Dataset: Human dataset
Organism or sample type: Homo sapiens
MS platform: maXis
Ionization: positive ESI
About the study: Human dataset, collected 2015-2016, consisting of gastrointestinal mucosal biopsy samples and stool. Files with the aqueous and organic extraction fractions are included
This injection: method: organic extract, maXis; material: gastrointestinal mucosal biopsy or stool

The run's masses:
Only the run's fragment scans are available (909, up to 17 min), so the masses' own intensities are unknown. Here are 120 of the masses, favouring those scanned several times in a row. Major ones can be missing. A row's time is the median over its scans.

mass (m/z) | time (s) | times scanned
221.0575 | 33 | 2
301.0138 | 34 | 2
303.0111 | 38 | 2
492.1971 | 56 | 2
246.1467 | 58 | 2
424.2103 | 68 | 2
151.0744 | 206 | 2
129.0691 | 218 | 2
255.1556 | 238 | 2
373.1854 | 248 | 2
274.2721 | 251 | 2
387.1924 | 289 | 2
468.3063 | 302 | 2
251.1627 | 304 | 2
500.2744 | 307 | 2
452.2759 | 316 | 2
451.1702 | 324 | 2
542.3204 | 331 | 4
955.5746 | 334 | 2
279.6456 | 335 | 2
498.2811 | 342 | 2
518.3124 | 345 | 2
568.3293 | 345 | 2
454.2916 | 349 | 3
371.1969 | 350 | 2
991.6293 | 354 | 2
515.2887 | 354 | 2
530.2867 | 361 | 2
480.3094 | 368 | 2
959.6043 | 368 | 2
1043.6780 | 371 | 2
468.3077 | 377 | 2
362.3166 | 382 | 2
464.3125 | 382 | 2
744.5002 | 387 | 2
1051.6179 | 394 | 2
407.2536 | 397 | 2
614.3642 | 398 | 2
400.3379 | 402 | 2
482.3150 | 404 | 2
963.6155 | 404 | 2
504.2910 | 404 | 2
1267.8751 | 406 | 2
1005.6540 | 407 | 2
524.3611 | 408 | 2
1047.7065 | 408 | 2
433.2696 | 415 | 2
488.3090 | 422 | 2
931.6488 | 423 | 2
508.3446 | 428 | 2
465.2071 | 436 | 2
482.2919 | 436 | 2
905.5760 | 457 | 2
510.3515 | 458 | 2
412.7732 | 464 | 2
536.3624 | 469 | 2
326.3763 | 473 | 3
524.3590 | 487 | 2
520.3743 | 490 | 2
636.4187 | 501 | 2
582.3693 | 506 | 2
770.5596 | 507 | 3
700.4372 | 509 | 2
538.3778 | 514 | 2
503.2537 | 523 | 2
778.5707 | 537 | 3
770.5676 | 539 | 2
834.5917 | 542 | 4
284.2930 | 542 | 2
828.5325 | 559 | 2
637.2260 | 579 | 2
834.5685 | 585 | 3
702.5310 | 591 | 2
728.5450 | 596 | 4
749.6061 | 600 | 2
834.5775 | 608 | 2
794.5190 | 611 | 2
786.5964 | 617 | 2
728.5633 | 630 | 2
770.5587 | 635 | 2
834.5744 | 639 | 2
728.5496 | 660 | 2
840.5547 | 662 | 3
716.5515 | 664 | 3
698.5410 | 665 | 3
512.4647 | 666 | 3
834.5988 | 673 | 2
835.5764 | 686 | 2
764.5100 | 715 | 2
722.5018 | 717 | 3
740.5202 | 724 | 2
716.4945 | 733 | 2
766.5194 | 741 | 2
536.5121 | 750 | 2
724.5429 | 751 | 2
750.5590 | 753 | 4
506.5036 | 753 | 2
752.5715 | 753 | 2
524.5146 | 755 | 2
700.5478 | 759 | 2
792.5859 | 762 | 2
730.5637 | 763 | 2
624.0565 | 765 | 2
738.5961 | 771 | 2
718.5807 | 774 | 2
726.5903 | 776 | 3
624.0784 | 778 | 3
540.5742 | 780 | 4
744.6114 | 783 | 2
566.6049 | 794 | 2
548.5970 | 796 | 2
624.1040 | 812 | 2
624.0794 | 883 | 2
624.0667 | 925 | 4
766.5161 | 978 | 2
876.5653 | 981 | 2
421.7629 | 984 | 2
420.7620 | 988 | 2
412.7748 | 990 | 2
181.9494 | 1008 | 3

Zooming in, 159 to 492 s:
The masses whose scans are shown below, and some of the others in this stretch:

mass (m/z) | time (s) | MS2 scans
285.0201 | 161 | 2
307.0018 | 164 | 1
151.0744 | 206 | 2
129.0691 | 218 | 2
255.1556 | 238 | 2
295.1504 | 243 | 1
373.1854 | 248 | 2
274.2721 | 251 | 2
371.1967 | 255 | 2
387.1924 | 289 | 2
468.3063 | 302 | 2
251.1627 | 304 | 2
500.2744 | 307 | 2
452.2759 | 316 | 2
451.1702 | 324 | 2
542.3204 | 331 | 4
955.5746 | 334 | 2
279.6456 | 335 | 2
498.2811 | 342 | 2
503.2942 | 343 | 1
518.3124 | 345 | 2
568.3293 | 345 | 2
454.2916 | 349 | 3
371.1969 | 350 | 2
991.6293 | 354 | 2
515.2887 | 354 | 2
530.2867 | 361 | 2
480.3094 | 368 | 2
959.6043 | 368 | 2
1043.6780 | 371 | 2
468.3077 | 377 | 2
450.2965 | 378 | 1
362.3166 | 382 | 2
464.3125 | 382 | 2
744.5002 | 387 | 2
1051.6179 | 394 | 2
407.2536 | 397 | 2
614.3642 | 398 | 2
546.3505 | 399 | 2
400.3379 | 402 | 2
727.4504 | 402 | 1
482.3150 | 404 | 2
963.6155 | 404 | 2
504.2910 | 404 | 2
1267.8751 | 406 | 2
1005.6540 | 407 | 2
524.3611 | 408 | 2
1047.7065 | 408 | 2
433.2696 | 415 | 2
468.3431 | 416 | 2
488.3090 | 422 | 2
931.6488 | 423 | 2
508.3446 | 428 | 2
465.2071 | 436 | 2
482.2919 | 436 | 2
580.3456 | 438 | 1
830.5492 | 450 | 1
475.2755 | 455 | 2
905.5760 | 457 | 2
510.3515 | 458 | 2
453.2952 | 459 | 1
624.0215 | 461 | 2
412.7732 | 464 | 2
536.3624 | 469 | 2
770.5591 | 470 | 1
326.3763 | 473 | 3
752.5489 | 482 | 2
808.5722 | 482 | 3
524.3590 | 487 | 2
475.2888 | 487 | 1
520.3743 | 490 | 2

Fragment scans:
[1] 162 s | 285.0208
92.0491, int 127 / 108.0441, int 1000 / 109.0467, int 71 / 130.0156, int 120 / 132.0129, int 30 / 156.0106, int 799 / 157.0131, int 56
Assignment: Sulfachloropyridazine, Nc1ccc(S(=O)(=O)Nc2ccc(Cl)nn2)cc1 or a close isomer (C10H9ClN4O2S, [M+H]+). Likely class: Benzene and substituted derivatives.
Peak assignments:
156.0106: C6H6NO2S+ loss of C4H4ClN3
130.0156: C4H5ClN3+ loss of C6H5NO2S
108.0441: C6H6NO+ loss of C4H4ClN3OS
92.0491: C6H6N+ loss of C4H4ClN3O2S
Candidates for C10H9ClN4O2S [M+H]+, with the chance of each:
0.45 Sulfachloropyridazine, Nc1ccc(S(=O)(=O)Nc2ccc(Cl)nn2)cc1
0.04 Sulfaclozine, Nc1ccc(S(=O)(=O)Nc2cncc(Cl)n2)cc1
0.51 something else

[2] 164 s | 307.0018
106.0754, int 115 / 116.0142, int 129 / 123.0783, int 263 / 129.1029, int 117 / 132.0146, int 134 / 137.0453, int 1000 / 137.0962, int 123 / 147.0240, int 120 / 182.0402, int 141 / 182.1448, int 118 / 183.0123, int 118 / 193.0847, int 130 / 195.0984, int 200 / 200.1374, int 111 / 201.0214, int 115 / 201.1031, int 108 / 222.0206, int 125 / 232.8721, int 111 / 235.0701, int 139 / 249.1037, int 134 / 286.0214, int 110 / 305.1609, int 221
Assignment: Elutes with scan 1, and together they fit one molecule, C10H9ClN4O2S, as [M+H]+ there and [M+Na]+ here. So this ion is probably C10H9ClN4NaO2S+.

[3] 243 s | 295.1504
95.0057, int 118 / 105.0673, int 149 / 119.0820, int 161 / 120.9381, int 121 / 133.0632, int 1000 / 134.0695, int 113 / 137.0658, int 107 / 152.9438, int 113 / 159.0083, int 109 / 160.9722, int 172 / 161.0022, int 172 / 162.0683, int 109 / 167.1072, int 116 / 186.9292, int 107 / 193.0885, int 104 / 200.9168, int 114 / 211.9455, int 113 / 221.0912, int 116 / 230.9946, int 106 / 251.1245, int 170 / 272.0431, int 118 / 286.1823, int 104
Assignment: Small ions: 167.1072 C10H15O2+.

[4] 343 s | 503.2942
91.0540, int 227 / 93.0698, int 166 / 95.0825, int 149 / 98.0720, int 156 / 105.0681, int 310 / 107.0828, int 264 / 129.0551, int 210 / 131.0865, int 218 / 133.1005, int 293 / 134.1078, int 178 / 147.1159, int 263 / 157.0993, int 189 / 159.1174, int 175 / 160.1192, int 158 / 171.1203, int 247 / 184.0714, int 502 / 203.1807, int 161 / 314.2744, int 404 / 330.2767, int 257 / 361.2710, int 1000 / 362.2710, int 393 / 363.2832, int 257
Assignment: Small ions: 147.1159 C11H15+, 133.1005 C10H13+, 93.0698 C7H9+, 91.0540 C7H7+.

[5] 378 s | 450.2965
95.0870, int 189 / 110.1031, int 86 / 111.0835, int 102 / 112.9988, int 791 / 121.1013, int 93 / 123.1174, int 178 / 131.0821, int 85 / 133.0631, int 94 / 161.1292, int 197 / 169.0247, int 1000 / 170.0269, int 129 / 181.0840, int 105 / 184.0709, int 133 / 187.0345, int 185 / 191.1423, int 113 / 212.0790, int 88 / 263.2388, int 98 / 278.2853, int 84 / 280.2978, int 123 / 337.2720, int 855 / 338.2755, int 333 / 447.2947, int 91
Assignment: Best ion formula, uncertain: C22H45NO6P+. This ion alone may not settle the call.
Peak assignments:
337.2720: C21H37O3+
280.2978: C19H38N+ loss of C3H7O6P
191.1423: C13H19O+
187.0345: C4H12O6P+
181.0840: C10H13O3+
169.0247: C4H10O5P+
133.0631: C9H9O+
123.1174: C9H15+
121.1013: C9H13+
112.9988: CH6O4P+

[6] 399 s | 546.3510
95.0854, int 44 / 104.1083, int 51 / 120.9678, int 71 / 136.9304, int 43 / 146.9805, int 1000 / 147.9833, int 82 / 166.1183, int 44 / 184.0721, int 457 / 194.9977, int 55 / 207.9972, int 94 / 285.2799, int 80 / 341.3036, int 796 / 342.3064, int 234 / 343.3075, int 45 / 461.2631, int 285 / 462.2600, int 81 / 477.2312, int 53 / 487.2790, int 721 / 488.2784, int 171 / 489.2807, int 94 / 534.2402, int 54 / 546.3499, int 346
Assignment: Likely formula C26H54NO7P ([M+Na]+, ion C26H54NNaO7P+). Likely class: Glycerophospholipids.
Peak assignments:
546.3499: C26H54NNaO7P+ precursor
487.2790: C23H45NaO7P+ loss of C3H9N
462.2600: C20H42NNaO7P+ loss of C6H12
461.2631: C21H43NaO7P+ loss of C5H11N
341.3036: C21H41O3+
207.9972: C3H8NNaO6P+
166.1183: C8H17NNaO+
146.9805: C2H5NaO4P+
120.9678: C2H2O4P+
95.0854: C7H11+

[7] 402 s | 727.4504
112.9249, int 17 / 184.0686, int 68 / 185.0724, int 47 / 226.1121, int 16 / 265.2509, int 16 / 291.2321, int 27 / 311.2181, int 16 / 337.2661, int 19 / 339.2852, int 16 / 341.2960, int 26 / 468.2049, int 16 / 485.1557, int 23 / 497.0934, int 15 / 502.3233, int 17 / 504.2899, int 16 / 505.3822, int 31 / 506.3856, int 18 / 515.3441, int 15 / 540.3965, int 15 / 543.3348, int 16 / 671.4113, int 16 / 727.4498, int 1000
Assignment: Best ion formula, uncertain: C37H68NaO12+. This ion alone may not settle the call.
Peak assignments:
727.4498: C37H68NaO12+ precursor
543.3348: C25H51O12+ loss of C12H17Na
515.3441: C24H51O11+
291.2321: C19H31O2+

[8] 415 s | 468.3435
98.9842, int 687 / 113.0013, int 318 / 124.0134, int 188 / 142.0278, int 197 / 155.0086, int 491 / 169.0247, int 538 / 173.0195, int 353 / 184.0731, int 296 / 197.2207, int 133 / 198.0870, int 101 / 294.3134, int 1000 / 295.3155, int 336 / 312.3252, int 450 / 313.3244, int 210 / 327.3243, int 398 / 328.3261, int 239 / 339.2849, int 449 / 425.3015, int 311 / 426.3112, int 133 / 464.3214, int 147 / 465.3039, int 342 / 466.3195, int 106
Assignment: Best ion formula, uncertain: C23H51NO6P+. This scan alone may not settle the call.
Peak assignments:
425.3015: C21H46O6P+ loss of C2H5N
339.2849: C21H39O3+
327.3243: C21H43O2+ loss of C2H8NO4P
312.3252: C20H42NO+ loss of C3H9O5P
294.3134: C20H40N+
198.0870: C6H17NO4P+
173.0195: C3H10O6P+
169.0247: C4H10O5P+
155.0086: C3H8O5P+
98.9842: H4O4P+

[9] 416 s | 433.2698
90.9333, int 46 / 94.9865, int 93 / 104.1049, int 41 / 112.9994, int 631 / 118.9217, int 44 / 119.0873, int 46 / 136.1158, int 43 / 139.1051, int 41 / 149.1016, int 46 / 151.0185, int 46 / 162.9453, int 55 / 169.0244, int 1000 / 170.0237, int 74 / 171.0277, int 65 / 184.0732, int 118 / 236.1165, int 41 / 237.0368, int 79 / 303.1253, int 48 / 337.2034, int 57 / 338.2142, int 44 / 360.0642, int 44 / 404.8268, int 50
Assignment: Best ion formula, uncertain: C22H42O6P+.
Peak assignments:
169.0244: C4H10O5P+
112.9994: CH6O4P+
Candidates for C22H41O6P [M+H]+, with the chance of each:
0.34 CCCCCCCCC=CCCCCCCCC(=O)OCC1COP(=O)(OC)O1
0.66 something else

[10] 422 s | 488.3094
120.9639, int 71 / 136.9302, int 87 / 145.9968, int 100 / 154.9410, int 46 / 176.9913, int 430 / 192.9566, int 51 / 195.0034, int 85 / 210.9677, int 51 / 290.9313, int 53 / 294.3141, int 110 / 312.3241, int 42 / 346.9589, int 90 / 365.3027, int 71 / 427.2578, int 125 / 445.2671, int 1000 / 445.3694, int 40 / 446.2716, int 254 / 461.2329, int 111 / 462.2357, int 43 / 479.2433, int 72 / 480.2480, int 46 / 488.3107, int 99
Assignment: A weak lead: LPE O-18:1, C23H48NO6P, [M+Na]+.
Peak assignments:
488.3107: C23H48NNaO6P+ precursor
445.2671: C21H43NaO6P+ loss of C2H5N
427.2578: C21H41NaO5P+ loss of C2H7NO
365.3027: C21H42NaO3+ loss of C2H6NO3P
312.3241: C20H42NO+ loss of C3H6NaO5P
294.3141: C20H40N+ loss of C3H8NaO6P
176.9913: C3H7NaO5P+
145.9968: C2H6NNaO3P+

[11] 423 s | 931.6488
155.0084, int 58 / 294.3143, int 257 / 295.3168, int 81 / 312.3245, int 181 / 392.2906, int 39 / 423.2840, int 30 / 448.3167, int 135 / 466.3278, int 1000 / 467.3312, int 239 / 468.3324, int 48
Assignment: Elutes with scan 10, and the two masses fit one molecule, C23H48NO6P, as [M+Na]+ there and [2M+H]+ here. So this ion is probably C46H97N2O12P2+.
Peak assignments:
312.3245: C20H42NO+
294.3143: C20H40N+

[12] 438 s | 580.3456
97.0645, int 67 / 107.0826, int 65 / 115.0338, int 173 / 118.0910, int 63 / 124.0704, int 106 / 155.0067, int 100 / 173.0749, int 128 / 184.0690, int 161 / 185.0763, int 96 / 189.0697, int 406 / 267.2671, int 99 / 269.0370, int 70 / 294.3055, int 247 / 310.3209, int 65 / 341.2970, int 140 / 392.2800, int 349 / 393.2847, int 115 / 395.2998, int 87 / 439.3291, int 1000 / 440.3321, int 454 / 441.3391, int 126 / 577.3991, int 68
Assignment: Precursor loses C2H8NO4P to 439.3291.

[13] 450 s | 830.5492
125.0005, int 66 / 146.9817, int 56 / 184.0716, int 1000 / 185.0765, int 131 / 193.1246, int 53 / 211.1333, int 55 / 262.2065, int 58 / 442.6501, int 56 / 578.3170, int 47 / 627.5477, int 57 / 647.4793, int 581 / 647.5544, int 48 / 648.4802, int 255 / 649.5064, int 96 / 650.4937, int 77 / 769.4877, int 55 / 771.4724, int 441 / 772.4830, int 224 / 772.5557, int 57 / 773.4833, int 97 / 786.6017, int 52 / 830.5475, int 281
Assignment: Best ion formula, uncertain: C42H82NNaO11P+.
Peak assignments:
830.5475: C42H82NNaO11P+ precursor
771.4724: C39H73NaO11P+ loss of C3H9N
769.4877: C40H75NaO10P+ loss of C2H7NO
211.1333: C12H19O3+
146.9817: C2H5NaO4P+

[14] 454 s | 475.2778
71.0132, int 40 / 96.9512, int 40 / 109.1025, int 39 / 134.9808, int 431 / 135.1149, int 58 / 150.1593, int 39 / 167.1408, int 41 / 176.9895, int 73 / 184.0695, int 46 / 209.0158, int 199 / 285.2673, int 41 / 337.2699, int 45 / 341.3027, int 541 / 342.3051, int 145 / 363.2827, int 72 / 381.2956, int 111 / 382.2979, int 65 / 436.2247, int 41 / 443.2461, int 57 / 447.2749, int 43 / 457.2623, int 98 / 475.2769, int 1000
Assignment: [M+Na]+ of C22H45O7P; a weak lead is CCCCCCCCCCCCCCCCCC(=O)OCC(O)COP(=O)(O)OC or something close to it. Likely class: Glycerophospholipids.
Peak assignments:
475.2769: C22H45NaO7P+ precursor
457.2623: C22H43NaO6P+ loss of H2O
381.2956: C21H42NaO4+ loss of CH3O3P
363.2827: C21H40NaO3+ loss of CH5O4P
341.3027: C21H41O3+ loss of CH4NaO4P
134.9808: CH5NaO4P+
71.0132: C3H3O2+

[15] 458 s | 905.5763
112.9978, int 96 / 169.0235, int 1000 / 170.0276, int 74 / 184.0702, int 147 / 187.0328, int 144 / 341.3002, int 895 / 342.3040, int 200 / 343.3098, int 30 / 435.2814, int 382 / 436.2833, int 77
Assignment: Elutes with scan 14, and the two masses fit one molecule, C22H45O7P, as [M+Na]+ there and [2M+H]+ here. The ion is then C44H91O14P2+.

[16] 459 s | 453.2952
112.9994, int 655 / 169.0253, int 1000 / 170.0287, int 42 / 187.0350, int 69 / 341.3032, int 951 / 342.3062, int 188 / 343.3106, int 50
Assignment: Appears at about the same time as scan 14, and the two masses fit one molecule, C22H45O7P, as [M+Na]+ there and [M+H]+ here. [M+H]+ of C22H45O7P; a weak lead is CCCCCCCCCCCCCCCCCC(=O)OCC(O)COP(=O)(O)OC or something close to it. Likely class: Glycerophospholipids.
Peak assignments:
341.3032: C21H41O3+ loss of CH5O4P
187.0350: C4H12O6P+
169.0253: C4H10O5P+
112.9994: CH6O4P+
Candidates for C22H45O7P [M+H]+, with the chance of each:
0.39 CCCCCCCCCCCCCCCCCC(=O)OCC(O)COP(=O)(O)OC
0.03 CCCCCCCCCCCCCCCCCC(=O)OC(CO)COP(=O)(O)OC (in silico)
0.58 something else

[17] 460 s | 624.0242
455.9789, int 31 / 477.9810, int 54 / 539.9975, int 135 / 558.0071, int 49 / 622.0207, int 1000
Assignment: Likely inorganic or metal-containing ion. This scan alone may not settle the call.

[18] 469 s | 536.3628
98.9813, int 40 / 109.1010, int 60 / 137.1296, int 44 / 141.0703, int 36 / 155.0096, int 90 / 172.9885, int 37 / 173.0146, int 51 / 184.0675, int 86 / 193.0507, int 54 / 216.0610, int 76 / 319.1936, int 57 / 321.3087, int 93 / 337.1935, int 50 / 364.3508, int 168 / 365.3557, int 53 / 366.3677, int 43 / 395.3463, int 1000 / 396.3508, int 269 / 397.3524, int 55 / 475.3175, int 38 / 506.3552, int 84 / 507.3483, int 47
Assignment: Precursor loses C2H8NO4P to 395.3463. Small ions: 109.1010 C8H13+.

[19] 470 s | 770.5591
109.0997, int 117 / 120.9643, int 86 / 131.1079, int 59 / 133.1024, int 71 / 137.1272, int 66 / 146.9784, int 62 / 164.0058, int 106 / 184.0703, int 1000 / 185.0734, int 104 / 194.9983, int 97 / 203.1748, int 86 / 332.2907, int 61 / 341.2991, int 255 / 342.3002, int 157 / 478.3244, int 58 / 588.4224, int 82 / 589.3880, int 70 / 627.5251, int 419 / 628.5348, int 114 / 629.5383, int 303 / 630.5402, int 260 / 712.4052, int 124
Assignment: Best ion formula, uncertain: C43H81NO8P+. This scan alone may not settle the call.
Peak assignments:
630.5402: C40H72NO4+ loss of C3H9O4P
628.5348: C37H75NO4P+ loss of C6H6O4
589.3880: C31H58O8P+ loss of C12H23N
478.3244: C24H49NO6P+
342.3002: C20H40NO3+
109.0997: C8H13+

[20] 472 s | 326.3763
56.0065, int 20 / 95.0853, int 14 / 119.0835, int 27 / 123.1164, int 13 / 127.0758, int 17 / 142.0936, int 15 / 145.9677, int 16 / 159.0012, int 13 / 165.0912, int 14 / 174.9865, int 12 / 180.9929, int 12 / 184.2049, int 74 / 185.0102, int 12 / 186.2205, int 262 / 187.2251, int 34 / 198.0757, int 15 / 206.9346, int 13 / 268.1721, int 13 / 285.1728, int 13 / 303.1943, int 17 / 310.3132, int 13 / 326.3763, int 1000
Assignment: [M]+ of C22H48N; a weak lead is Didecyl-dimethylammonium, CCCCCCCCCC[N+](C)(C)CCCCCCCCCC or something close to it. Likely class: Organonitrogen compounds.
Peak assignments:
326.3763: C22H48N+ precursor
186.2205: C12H28N+ loss of C10H20
184.2049: C12H26N+ loss of C10H22

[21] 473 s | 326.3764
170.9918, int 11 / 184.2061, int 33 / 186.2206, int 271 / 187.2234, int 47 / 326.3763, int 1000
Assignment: [M]+ of C22H48N; a weak lead is Didecyl-dimethylammonium, CCCCCCCCCC[N+](C)(C)CCCCCCCCCC or something close to it. Likely class: Organonitrogen compounds.
Peak assignments:
326.3763: C22H48N+ precursor
186.2206: C12H28N+ loss of C10H20
184.2061: C12H26N+ loss of C10H22

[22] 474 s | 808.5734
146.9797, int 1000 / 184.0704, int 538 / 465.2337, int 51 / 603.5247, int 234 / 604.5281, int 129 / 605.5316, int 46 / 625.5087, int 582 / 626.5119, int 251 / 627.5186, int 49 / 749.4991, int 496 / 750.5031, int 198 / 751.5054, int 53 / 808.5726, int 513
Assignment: Best ion formula, uncertain: C44H84NNaO8P+. This ion alone may not settle the call.
Peak assignments:
808.5726: C44H84NNaO8P+ precursor
749.4991: C41H75NaO8P+ loss of C3H9N
465.2337: C23H39NaO6P+
146.9797: C2H5NaO4P+

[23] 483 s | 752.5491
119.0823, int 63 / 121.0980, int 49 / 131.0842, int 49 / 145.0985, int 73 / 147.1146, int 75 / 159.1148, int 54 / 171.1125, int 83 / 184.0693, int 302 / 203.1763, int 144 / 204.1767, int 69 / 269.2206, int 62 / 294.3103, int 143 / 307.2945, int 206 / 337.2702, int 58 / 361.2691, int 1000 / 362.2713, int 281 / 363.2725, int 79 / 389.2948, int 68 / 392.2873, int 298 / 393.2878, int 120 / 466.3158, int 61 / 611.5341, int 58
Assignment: Composition C43H79NO7P+; not identified further. Likely class: Glycerophospholipids. This scan alone may not settle the call.
Peak assignments:
611.5341: C41H71O3+ loss of C2H8NO4P
392.2873: C20H43NO4P+
361.2691: C23H37O3+
337.2702: C21H37O3+
159.1148: C12H15+
147.1146: C11H15+
131.0842: C10H11+

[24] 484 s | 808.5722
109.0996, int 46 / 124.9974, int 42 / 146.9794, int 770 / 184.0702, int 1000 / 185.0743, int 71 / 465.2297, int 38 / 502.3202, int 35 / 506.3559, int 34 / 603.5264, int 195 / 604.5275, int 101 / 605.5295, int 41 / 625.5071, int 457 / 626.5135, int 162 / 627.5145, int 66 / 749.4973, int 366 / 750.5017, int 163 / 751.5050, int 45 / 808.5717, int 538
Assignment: Best ion formula, uncertain: C42H83NO11P+. This scan alone may not settle the call.
Peak assignments:
808.5717: C42H83NO11P+ precursor
749.4973: C39H74O11P+ loss of C3H9N
604.5275: C38H70NO4+
109.0996: C8H13+
Candidates for C42H82NO11P [M+H]+, with the chance of each:
0.35 CCCCCCCCCCCCCCCC(=O)OCC(COP(=O)([O-])OCC[N+](C)(C)C)OC(=O)CCCCCCCC1OOC(CCCCCCCC)O1
0.65 something else

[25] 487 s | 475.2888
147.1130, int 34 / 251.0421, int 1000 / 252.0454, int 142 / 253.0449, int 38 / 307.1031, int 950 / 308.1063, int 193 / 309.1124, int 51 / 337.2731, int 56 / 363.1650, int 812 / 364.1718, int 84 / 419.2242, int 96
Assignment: Best ion formula, uncertain: C28H40N2NaO3+. This scan alone may not settle the call.
Peak assignments:
419.2242: C24H32N2NaO3+ loss of C4H8
363.1650: C20H24N2NaO3+ loss of C8H16
337.2731: C21H37O3+ loss of C7H3N2Na
307.1031: C16H16N2NaO3+ loss of C12H24

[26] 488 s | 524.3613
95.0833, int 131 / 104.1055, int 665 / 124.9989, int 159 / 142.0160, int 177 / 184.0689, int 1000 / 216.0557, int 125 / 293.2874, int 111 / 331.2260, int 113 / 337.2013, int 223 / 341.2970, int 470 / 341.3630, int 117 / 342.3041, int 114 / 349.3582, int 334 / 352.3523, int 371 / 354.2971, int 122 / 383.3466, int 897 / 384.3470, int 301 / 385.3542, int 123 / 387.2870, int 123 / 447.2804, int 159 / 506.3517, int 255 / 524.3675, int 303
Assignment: Precursor loses H2O to 506.3517. Small ions: 104.1055 C5H14NO+.

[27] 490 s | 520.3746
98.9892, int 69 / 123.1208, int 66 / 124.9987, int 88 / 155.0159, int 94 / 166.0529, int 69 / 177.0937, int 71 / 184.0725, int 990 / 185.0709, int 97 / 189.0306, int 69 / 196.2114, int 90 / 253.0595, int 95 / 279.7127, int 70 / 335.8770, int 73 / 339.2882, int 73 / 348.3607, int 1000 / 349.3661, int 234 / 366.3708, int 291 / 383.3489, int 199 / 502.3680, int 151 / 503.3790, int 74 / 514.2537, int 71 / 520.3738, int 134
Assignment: Best ion formula, uncertain: C27H55NO6P+.
Peak assignments:
520.3738: C27H55NO6P+ precursor
383.3489: C24H47O3+ loss of C3H8NO3P
366.3708: C24H48NO+ loss of C3H7O5P
348.3607: C24H46N+ loss of C3H9O6P
339.2882: C21H39O3+ loss of C6H16NO3P
189.0306: C7H10O4P+
124.9987: C2H6O4P+

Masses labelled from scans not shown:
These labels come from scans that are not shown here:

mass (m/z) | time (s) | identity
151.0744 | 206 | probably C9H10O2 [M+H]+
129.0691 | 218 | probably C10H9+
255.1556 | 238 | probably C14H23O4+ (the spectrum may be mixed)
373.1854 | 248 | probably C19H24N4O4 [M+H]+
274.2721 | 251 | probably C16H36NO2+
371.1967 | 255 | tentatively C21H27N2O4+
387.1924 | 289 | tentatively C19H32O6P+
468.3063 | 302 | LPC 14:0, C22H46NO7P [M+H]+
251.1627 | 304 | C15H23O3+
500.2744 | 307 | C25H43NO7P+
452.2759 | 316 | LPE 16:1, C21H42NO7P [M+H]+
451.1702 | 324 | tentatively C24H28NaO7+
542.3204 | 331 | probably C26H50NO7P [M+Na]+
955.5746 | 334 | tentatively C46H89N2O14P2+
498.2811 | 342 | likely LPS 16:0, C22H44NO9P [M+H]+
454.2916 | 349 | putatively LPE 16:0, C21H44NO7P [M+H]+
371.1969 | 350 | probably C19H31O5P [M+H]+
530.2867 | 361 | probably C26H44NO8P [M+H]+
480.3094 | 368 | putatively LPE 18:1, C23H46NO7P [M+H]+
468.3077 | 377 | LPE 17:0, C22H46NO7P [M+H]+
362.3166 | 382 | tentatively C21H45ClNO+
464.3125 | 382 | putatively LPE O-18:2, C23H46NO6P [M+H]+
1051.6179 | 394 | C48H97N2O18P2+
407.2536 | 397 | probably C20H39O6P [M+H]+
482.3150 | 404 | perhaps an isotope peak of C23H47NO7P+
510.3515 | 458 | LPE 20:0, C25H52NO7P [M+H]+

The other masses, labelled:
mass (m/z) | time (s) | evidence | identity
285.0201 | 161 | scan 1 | Sulfachloropyridazine or an isomer, C10H9ClN4O2S [M+H]+, often an added standard
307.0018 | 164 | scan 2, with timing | probably [M+Na]+ of the molecule that gives 285.0201 (Sulfachloropyridazine or an isomer), often an added standard
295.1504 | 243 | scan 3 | unlabelled
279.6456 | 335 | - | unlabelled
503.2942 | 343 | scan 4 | unlabelled
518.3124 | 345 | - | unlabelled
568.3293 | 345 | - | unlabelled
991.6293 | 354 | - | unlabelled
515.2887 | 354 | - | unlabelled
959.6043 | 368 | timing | probably [2M+H]+ of the molecule that gives 480.3094 (putatively LPE 18:1)
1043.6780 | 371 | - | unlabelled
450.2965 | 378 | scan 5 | tentatively C22H45NO6P+
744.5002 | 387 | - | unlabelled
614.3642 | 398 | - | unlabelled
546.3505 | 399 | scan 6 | probably C26H54NO7P [M+Na]+
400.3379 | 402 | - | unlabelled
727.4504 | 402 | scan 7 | tentatively C37H68NaO12+
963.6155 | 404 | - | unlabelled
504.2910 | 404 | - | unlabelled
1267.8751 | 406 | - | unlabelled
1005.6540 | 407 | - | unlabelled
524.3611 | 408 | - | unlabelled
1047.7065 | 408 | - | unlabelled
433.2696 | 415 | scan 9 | tentatively C22H42O6P+
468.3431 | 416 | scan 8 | tentatively C23H51NO6P+
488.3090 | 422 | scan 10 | tentatively LPE O-18:1, C23H48NO6P [M+Na]+
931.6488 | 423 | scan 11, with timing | probably [2M+H]+ of the molecule that gives 488.3090 (tentatively LPE O-18:1)
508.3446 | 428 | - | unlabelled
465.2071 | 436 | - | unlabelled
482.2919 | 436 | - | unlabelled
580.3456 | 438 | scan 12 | unlabelled
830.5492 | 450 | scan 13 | tentatively C42H82NNaO11P+
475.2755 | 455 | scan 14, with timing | probably [M+Na]+ of the molecule that gives 453.2952 (tentatively CCCCCCCCCCCCCCCCCC(=O)OCC(O)COP(=O)(O)OC or an isomer)
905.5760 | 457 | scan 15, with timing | probably [2M+H]+ of the molecule that gives 453.2952 (tentatively CCCCCCCCCCCCCCCCCC(=O)OCC(O)COP(=O)(O)OC or an isomer)
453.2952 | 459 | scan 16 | tentatively CCCCCCCCCCCCCCCCCC(=O)OCC(O)COP(=O)(O)OC or an isomer, C22H45O7P [M+H]+
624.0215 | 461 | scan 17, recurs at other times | probably an inorganic or metal-containing ion (perhaps background, or a peak's tail)
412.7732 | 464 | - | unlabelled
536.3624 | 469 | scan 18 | unlabelled
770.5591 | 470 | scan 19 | tentatively C43H81NO8P+
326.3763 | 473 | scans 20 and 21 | tentatively Didecyl-dimethylammonium or an isomer, C22H48N [M]+, usually a lab contaminant
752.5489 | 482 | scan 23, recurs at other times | probably C43H79NO7P+ (perhaps background, or a peak's tail)
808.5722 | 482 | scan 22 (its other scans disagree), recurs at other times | tentatively C44H84NNaO8P+ (perhaps background, or a peak's tail)
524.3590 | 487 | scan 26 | unlabelled
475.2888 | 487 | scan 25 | tentatively C28H40N2NaO3+
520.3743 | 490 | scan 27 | tentatively C27H55NO6P+

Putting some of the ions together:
- At 161 s, 2 masses probably come from one molecule, Sulfachloropyridazine or an isomer (C10H9ClN4O2S), often an added standard: 285.0201 [M+H]+ and 307.0018 [M+Na]+.
- At 368 s, 2 masses probably come from one molecule, putatively LPE 18:1 (C23H46NO7P): 480.3094 [M+H]+ and 959.6043 [2M+H]+.
- At 422 s, 2 masses probably come from one molecule, tentatively LPE O-18:1 (C23H48NO6P): 488.3090 [M+Na]+ and 931.6488 [2M+H]+.
- At 459 s, 3 masses probably come from one molecule, tentatively CCCCCCCCCCCCCCCCCC(=O)OCC(O)COP(=O)(O)OC or an isomer (C22H45O7P): 453.2952 [M+H]+, 475.2755 [M+Na]+ and 905.5760 [2M+H]+.